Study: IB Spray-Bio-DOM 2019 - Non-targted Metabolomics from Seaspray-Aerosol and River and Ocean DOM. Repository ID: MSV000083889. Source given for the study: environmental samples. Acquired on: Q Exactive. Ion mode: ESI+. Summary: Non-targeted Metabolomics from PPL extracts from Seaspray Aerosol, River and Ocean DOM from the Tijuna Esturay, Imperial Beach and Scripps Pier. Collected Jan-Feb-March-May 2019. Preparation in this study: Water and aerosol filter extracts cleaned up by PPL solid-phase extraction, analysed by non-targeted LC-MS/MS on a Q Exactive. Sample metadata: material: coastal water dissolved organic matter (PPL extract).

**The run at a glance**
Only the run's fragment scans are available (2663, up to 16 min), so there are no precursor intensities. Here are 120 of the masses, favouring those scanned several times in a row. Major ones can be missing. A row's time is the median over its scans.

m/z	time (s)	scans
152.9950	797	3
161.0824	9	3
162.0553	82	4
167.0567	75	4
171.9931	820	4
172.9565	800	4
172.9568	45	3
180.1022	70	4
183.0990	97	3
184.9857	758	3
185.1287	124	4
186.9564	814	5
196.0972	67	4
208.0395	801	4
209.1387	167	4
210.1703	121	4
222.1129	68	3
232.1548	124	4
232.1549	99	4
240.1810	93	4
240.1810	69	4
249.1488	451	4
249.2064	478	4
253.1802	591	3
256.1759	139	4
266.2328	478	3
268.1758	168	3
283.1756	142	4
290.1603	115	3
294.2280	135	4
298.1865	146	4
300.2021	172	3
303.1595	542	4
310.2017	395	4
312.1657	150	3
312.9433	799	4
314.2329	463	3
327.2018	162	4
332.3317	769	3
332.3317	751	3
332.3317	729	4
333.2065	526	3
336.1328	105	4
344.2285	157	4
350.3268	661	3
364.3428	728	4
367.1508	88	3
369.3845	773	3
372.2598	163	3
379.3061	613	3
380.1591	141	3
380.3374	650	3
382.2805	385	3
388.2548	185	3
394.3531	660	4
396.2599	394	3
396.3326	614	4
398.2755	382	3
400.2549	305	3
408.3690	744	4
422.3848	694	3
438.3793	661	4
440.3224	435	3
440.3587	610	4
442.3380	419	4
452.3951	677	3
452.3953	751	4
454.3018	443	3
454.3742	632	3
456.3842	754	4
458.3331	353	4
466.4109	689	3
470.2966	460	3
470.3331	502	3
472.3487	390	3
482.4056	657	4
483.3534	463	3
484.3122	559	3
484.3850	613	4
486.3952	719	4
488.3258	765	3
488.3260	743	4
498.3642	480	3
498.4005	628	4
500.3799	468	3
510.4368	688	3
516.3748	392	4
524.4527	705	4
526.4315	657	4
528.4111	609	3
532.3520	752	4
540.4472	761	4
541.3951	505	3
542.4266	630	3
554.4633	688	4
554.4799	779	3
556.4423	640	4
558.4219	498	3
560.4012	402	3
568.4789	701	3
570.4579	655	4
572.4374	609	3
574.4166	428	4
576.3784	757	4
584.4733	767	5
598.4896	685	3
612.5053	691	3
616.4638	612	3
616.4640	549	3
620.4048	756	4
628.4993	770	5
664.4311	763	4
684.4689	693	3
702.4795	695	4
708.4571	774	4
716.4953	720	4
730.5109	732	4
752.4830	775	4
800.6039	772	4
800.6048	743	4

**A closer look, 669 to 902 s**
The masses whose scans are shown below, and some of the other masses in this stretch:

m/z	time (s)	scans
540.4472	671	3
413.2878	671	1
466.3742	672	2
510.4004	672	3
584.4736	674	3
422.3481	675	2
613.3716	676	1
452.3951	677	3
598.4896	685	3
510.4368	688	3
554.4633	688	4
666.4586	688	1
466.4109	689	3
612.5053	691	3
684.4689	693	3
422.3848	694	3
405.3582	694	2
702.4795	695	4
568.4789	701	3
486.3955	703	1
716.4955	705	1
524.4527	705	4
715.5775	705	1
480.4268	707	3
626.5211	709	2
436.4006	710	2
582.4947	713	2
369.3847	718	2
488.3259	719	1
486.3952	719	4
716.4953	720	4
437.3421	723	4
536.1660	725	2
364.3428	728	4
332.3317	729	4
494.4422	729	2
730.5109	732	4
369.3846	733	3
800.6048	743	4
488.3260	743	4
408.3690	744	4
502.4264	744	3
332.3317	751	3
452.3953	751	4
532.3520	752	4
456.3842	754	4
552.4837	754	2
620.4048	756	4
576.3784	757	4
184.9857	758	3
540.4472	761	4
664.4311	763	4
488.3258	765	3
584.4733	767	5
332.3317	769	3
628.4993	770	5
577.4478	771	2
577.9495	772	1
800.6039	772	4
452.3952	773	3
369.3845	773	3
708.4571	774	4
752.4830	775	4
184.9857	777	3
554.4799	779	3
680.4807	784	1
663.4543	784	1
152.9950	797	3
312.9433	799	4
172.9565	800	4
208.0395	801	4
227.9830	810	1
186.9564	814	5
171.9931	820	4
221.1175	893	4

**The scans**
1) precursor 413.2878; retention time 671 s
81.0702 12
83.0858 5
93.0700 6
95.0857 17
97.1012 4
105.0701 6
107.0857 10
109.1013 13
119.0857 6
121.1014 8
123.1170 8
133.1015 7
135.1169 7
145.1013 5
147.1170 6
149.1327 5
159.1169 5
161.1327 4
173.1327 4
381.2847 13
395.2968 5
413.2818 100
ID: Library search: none. No confident formula. By mass alone: 123.1170 C9H15+, 109.1013 C8H13+, 107.0857 C8H11+, 95.0857 C7H11+, 81.0702 C6H9+.

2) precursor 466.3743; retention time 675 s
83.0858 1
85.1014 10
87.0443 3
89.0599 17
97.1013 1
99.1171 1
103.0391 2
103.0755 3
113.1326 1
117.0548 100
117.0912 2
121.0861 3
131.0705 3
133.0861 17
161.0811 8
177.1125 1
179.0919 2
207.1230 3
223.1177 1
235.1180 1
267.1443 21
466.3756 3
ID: Tentatively CCCCCCCCCCCCCOCCOCCOCCOCCOCC(=O)OC or a related isomer (C24H48O7, [M+NH4]+). (p = 0.62) Class: Carboxylic acids and derivatives.

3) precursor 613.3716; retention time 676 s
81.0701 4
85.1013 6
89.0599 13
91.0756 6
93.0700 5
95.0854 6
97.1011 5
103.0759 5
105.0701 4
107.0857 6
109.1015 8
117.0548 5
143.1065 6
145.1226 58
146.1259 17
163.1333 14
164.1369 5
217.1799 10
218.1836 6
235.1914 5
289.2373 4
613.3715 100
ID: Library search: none. Tentative formulas, best first: C29H58O11P+ 0.30; C34H54NaO8+ 0.20. By mass alone: 163.1333 C8H19O3+, 145.1226 C8H17O2+, 109.1015 C8H13+, 95.0854 C7H11+, 89.0599 C4H9O2+. Commonly read as 89.0599 (polyethylene glycol unit), though other structures fit.

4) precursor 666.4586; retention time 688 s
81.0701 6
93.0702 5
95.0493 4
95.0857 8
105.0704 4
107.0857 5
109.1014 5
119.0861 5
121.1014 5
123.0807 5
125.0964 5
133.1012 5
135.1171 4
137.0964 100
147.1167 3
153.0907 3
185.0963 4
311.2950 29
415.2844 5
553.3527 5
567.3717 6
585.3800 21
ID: C37H64NO9+; most likely C37H60O9 as [M+NH4]+. No structure assigned. (p = 0.82)

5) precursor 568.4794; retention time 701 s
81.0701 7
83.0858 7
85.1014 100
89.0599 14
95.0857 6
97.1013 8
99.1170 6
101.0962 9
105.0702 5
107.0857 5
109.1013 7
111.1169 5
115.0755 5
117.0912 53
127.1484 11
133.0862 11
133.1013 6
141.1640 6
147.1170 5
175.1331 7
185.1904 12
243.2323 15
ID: Tentatively CCCCCCCCCCCCOCC(C)OCC(C)OCC(C)OCC(C)OCCOCCOCCO or a related isomer (C30H62O8, [M+NH4]+). (p = 0.51) Class: Organooxygen compounds.

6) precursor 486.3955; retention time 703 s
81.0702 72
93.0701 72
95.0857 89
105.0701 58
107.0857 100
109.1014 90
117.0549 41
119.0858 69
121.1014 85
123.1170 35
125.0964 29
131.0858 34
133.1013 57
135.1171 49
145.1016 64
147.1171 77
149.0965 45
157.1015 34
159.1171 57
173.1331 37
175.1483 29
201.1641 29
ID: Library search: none. Tentative formulas, best first: C31H52NO3+ 0.80. By mass alone: 147.1171 C11H15+, 121.1014 C9H13+, 109.1014 C8H13+, 107.0857 C8H11+, 95.0857 C7H11+.

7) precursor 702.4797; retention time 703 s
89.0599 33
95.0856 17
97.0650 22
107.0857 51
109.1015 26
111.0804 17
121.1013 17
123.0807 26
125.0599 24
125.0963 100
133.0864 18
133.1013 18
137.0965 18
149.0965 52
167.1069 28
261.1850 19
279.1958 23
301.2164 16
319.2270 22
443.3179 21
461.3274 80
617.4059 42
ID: Tentatively CCC1(C2OC(C3OC(O)(CO)C(C)CC3C)CC2C)CCC(C2(C)CCC3(CC(OC)C(C)C(C(C)C(OC)C(C)C(=O)O)O3)O2)O1 or a related isomer (C37H64O11, [M+NH4]+). (p = 0.52) Class: Fatty Acyls.

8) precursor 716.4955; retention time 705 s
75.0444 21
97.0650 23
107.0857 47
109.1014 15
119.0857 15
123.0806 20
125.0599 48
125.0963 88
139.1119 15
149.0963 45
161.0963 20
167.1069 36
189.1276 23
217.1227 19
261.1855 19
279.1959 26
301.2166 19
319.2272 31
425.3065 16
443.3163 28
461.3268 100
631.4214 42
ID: The ion is C38H70NO11+. (p = 0.99) Class: Fatty Acyls.

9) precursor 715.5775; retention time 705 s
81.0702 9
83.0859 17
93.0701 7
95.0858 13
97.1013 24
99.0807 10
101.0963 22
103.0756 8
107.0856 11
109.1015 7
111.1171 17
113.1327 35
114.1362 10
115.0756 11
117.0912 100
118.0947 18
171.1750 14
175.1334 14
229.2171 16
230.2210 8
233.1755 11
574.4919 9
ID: C37H80NO11+; most likely C37H76O11 as [M+NH4]+. No structure assigned. The selected precursor is its M+1 isotope peak. (p = 0.83)

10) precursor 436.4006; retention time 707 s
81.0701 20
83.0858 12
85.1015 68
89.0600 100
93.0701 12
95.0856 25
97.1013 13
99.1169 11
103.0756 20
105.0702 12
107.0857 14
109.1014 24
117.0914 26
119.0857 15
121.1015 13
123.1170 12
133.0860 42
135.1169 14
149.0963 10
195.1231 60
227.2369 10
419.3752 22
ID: Best ion formula, uncertain: C24H54NO5+. (p = 0.58).
Candidates for C24H50O5 [M+NH4]+, with the chance of each: 2-[2-[2-(2-hexadecoxyethoxy)ethoxy]ethoxy]ethanol, CCCCCCCCCCCCCCCCOCCOCCOCCOCCO, p=0.38 | other, p=0.62

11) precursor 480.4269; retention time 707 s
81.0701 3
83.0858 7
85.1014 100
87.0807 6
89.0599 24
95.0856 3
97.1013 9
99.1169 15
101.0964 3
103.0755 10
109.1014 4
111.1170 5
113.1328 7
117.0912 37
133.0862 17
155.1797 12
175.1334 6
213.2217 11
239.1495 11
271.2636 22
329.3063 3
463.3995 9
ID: C26H58NO6+; most likely C26H54O6 as [M+NH4]+. No structure assigned. (p = 0.85). Class: Organooxygen compounds.
Candidates for C26H54O6 [M+NH4]+, with the chance of each: CCCCCCCCCCCCOCCOCC(C)OCC(C)OCC(C)OCC(C)O (in silico), p=0.10 | other, p=0.90

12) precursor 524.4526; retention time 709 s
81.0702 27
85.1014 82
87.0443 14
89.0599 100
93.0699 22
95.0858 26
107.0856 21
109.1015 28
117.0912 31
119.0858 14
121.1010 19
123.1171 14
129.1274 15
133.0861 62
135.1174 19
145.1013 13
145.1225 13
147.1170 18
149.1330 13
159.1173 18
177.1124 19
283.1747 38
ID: C28H62NO7+; most likely C28H58O7 as [M+NH4]+. No structure assigned. (p = 0.72).
Candidates for C28H58O7 [M+NH4]+, with the chance of each: CCCCCCCCCCCCCCCCOCCOCCOCCOCCOCCOCCO, p=0.48 | other, p=0.52

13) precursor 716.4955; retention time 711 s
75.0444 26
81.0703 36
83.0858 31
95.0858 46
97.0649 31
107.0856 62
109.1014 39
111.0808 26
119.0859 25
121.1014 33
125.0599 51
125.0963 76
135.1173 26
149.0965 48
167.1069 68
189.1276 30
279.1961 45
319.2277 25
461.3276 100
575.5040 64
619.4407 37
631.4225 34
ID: The ion is C38H70NO11+. (p = 0.99)

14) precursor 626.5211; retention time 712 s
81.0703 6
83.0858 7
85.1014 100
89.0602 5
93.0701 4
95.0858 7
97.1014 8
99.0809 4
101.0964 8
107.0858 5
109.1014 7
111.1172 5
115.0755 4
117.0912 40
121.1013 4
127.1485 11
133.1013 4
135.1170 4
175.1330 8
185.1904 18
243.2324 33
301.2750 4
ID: Tentatively CCCCCCCCCCCCOCC(C)OCC(C)OCC(C)OCC(C)OCC(C)OCCOCCOCCO or a related isomer (C33H68O9, [M+NH4]+). This scan alone may not settle the call. (p = 0.51)

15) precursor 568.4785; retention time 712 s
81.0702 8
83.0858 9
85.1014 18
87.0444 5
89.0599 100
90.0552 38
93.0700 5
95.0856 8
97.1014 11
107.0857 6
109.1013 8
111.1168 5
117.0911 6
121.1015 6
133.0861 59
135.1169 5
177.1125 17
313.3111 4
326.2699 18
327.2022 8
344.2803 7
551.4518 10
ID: Best ion formula, uncertain: C30H66NO8+. (p = 0.80)

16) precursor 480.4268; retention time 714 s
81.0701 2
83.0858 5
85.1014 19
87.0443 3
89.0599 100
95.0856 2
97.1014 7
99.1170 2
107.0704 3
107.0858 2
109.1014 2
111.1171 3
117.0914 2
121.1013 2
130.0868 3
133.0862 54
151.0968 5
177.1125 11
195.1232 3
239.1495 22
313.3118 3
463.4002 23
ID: Tentatively 2-[2-[2-[2-(2-hexadecoxyethoxy)ethoxy]ethoxy]ethoxy]ethanol, CCCCCCCCCCCCCCCCOCCOCCOCCOCCOCCO or a related isomer (C26H54O6, [M+NH4]+). (p = 0.69) Class: Organooxygen compounds.

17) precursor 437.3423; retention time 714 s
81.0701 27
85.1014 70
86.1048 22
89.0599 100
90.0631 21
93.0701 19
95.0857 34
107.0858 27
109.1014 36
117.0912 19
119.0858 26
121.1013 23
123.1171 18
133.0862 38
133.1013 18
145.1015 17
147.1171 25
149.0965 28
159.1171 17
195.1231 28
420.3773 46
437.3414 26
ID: Best ion formula, uncertain: C30H45O2+. (p = 0.76)

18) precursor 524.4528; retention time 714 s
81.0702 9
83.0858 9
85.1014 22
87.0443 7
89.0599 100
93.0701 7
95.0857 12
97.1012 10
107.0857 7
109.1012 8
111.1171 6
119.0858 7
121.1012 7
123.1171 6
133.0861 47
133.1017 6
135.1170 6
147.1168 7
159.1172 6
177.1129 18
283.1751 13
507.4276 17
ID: Tentatively CCCCCCCCCCCCCCCCOCCOCCOCCOCCOCCOCCO or a related isomer (C28H58O7, [M+NH4]+). (p = 0.53) Class: Organooxygen compounds.

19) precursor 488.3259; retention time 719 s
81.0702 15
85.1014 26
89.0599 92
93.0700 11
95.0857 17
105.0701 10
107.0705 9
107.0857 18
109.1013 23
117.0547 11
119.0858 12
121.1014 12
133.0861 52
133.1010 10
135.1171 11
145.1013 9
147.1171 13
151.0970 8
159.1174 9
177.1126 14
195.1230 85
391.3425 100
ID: Tentatively CCCCCCCCCCCCCCOCCOCCOCCOCCOS(=O)(=O)O or a related isomer (C22H46O8S, [M+NH4]+). (p = 0.61)

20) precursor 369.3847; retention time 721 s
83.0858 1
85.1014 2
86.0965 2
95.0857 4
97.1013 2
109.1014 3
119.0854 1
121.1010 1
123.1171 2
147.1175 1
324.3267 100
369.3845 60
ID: [M+H]+ of C23H48N2O; probably Stearamidopropyl dimethylamine, CCCCCCCCCCCCCCCCCC(=O)NCCCN(C)C or a near isomer. (p = 0.81) Class: Fatty Acyls.

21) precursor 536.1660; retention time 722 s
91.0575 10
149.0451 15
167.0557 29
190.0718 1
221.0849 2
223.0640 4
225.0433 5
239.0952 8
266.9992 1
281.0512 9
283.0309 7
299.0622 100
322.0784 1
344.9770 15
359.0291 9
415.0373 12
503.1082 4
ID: Reads as siloxane background ion. (p = 0.95)

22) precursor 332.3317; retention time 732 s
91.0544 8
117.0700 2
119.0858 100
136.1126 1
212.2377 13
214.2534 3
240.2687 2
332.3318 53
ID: The ion is C23H42N+. (p = 1.00) Class: Benzene and substituted derivatives.

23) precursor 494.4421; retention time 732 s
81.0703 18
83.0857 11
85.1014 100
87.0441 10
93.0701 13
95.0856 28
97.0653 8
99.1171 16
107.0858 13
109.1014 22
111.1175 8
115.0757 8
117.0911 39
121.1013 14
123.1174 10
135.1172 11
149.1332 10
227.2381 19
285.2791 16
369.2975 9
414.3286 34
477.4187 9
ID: C27H60NO6+; most likely C27H56O6 as [M+NH4]+. No structure assigned. This scan alone may not settle the call. (p = 0.92).
Candidates for C27H56O6 [M+NH4]+, with the chance of each: CCCCCCCCCCCCOCC(C)OCC(C)OCC(C)OCC(C)OCC(C)O (in silico), p=0.18 | CCCCCCCCCCCCOC(C)COC(C)COC(C)COC(C)COC(C)CO, p=0.07 | other, p=0.75

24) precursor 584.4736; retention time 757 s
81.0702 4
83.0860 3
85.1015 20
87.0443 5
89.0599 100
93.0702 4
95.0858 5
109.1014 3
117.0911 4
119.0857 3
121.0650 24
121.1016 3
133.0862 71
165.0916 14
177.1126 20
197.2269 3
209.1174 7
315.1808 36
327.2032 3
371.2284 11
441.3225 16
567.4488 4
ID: C30H66NO9+; most likely C30H62O9 as [M+NH4]+. No structure assigned. (p = 0.72).
Candidates for C30H62O9 [M+NH4]+, with the chance of each: CCCCCCCCCCCCCCOCCOCCOCCOCCOCCOCCOCCOCCO, p=0.44 | other, p=0.56

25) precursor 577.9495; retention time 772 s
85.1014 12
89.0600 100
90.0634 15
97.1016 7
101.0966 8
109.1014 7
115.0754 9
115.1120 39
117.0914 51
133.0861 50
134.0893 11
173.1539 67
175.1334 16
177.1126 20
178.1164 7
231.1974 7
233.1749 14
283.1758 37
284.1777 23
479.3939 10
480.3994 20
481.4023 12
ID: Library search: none. No confident formula. By mass alone: 173.1539 C10H21O2+, 117.0914 C6H13O2+, 115.1120 C7H15O+, 89.0600 C4H9O2+, 85.1014 C6H13+. Commonly read as 89.0600 (polyethylene glycol unit), though other structures fit.

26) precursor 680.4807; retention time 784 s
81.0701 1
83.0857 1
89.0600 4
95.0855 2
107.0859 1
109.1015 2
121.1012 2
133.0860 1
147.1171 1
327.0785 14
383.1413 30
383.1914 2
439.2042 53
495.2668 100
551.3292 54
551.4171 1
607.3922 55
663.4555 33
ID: [M+NH4]+ of C42H63O4P, probably Tris(2,4-di-tert-butylphenyl)phosphate, CC(C)(C)c1ccc(OP(=O)(Oc2ccc(C(C)(C)C)cc2C(C)(C)C)Oc2ccc(C(C)(C)C)cc2C(C)(C)C)c(C(C)(C)C)c1. (p = 0.84).
Candidates for C42H63O4P [M+NH4]+, with the chance of each: Tris(2,4-di-tert-butylphenyl)phosphate, CC(C)(C)c1ccc(OP(=O)(Oc2ccc(C(C)(C)C)cc2C(C)(C)C)Oc2ccc(C(C)(C)C)cc2C(C)(C)C)c(C(C)(C)C)c1, p=0.84 | other, p=0.16

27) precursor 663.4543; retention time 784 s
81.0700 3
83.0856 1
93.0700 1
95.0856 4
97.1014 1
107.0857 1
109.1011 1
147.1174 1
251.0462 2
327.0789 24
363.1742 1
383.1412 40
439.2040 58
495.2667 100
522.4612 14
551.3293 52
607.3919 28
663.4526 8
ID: Elutes with scan 26, and together they fit one molecule, C42H63O4P, as [M+NH4]+ there and [M+H]+ here. C42H63O4P, [M+H]+: Tris(2,4-di-tert-butylphenyl)phosphate or an isomer (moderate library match). c1c(C(C)(C)C)ccc(OP(=O)(Oc2ccc(C(C)(C)C)cc2C(C)(C)C)Oc2ccc(C(C)(C)C)cc2C(C)(C)C)c1C(C)(C)C. Belongs to Organic acids and derivatives / Organic phosphoric acids and derivatives.

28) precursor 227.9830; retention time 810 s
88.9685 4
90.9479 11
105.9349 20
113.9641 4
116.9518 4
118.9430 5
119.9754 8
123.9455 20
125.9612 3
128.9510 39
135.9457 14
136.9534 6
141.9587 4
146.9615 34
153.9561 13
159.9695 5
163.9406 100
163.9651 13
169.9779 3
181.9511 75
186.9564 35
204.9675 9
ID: Reads as inorganic or metal-containing ion. (p = 0.80)

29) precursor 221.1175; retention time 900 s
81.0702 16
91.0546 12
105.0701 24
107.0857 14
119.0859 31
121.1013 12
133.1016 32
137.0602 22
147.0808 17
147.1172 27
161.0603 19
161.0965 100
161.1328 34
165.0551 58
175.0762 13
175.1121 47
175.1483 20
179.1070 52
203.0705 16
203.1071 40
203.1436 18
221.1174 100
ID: The ion is C13H17O3+. This scan alone may not settle the call. (p = 0.98)

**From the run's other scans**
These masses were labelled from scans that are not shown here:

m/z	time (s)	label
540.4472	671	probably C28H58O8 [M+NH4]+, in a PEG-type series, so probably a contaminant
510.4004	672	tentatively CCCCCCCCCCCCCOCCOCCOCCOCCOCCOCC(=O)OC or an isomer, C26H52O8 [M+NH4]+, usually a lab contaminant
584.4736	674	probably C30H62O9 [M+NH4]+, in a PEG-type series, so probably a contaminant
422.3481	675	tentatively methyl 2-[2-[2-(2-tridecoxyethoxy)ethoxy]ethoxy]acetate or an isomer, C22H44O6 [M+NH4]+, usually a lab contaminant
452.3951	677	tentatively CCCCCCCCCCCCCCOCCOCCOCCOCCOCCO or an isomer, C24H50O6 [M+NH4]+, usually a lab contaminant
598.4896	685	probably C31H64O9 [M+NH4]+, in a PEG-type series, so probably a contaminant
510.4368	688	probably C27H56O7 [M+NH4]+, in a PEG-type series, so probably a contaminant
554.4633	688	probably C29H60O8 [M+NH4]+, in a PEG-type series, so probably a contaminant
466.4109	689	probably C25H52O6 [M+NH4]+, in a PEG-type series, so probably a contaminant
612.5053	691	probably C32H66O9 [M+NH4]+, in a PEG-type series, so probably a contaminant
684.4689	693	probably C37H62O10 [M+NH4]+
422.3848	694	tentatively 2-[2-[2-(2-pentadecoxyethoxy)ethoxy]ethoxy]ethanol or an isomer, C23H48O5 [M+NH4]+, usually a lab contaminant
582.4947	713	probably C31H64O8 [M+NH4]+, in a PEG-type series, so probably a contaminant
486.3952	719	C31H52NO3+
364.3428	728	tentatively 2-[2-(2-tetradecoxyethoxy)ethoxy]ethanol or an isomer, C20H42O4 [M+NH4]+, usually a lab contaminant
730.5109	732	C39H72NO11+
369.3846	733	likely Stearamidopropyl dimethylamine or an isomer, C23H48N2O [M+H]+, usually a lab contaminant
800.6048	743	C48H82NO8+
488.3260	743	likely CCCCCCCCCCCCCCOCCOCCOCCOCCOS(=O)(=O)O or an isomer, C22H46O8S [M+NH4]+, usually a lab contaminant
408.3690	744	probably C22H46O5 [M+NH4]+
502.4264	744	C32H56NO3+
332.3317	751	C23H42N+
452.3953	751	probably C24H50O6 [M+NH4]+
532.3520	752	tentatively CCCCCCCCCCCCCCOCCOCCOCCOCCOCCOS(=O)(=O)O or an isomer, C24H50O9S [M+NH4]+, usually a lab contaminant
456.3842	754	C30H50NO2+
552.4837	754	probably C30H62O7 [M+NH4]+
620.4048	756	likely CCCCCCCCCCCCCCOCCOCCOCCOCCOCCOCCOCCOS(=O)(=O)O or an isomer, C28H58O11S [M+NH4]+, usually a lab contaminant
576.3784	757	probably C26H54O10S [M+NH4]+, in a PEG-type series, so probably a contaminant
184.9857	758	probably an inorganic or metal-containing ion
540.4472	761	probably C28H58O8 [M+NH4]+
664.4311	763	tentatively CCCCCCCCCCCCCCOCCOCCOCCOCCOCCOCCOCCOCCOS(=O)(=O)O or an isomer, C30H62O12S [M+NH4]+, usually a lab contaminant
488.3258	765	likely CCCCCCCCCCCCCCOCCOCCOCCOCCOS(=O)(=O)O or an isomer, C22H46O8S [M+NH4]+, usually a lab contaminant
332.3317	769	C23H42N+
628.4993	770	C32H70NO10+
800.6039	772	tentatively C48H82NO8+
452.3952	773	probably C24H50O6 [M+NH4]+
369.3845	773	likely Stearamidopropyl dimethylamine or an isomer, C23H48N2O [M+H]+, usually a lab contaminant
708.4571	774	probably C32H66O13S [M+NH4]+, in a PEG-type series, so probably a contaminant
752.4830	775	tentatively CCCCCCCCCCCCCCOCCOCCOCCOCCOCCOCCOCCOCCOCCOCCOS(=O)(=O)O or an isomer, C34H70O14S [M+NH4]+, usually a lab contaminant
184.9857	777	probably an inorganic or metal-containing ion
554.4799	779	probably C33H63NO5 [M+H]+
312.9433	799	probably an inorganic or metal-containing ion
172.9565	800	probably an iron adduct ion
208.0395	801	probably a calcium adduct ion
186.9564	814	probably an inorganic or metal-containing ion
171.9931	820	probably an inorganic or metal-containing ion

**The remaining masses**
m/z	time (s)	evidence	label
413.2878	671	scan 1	no label
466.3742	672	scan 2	tentatively CCCCCCCCCCCCCOCCOCCOCCOCCOCC(=O)OC or an isomer, C24H48O7 [M+NH4]+, usually a lab contaminant
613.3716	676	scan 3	no label
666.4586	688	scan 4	probably C37H60O9 [M+NH4]+
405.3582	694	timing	probably [M+H]+ of the molecule that gives 422.3848 (C23H48O5), usually a lab contaminant
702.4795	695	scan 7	tentatively CCC1(C2OC(C3OC(O)(CO)C(C)CC3C)CC2C)CCC(C2(C)CCC3(CC(OC)C(C)C(C(C)C(OC)C(C)C(=O)O)O3)O2)O1 or an isomer, C37H64O11 [M+NH4]+
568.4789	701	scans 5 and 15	tentatively CCCCCCCCCCCCOCC(C)OCC(C)OCC(C)OCC(C)OCCOCCOCCO or an isomer, C30H62O8 [M+NH4]+, usually a lab contaminant
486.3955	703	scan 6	no label
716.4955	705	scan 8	C38H70NO11+
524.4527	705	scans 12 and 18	tentatively CCCCCCCCCCCCCCCCOCCOCCOCCOCCOCCOCCO or an isomer, C28H58O7 [M+NH4]+, usually a lab contaminant
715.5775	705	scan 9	perhaps an isotope peak of C37H80NO11+
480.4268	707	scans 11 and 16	tentatively 2-[2-[2-[2-(2-hexadecoxyethoxy)ethoxy]ethoxy]ethoxy]ethanol or an isomer, C26H54O6 [M+NH4]+, usually a lab contaminant
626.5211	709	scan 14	tentatively CCCCCCCCCCCCOCC(C)OCC(C)OCC(C)OCC(C)OCC(C)OCCOCCOCCO or an isomer, C33H68O9 [M+NH4]+, usually a lab contaminant
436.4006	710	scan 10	tentatively C24H54NO5+, in a PEG-type series, so probably a contaminant
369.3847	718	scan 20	likely Stearamidopropyl dimethylamine or an isomer, C23H48N2O [M+H]+, usually a lab contaminant
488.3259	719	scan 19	tentatively CCCCCCCCCCCCCCOCCOCCOCCOCCOS(=O)(=O)O or an isomer, C22H46O8S [M+NH4]+, usually a lab contaminant
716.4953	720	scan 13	C38H70NO11+
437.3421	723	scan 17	tentatively C30H45O2+
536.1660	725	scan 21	probably a siloxane background ion
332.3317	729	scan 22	C23H42N+
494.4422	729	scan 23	probably C27H56O6 [M+NH4]+, in a PEG-type series, so probably a contaminant
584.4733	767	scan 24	probably C30H62O9 [M+NH4]+
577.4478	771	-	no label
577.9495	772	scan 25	no label
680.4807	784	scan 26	likely Tris(2,4-di-tert-butylphenyl)phosphate, C42H63O4P [M+NH4]+, usually a lab contaminant
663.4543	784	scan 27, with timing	probably [M+H]+ of the molecule that gives 680.4807 (likely Tris(2,4-di-tert-butylphenyl)phosphate), usually a lab contaminant
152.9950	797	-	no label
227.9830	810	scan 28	probably an inorganic or metal-containing ion
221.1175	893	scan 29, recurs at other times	probably C13H17O3+ (perhaps background, or a peak's tail)

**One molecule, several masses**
- At 694 s, 2 masses probably come from one molecule, tentatively 2-[2-[2-(2-pentadecoxyethoxy)ethoxy]ethoxy]ethanol or an isomer (C23H48O5), usually a lab contaminant: 422.3848 [M+NH4]+ and 405.3582 [M+H]+.
- At 784 s, 2 masses probably come from one molecule, likely Tris(2,4-di-tert-butylphenyl)phosphate (C42H63O4P), usually a lab contaminant: 680.4807 [M+NH4]+ and 663.4543 [M+H]+.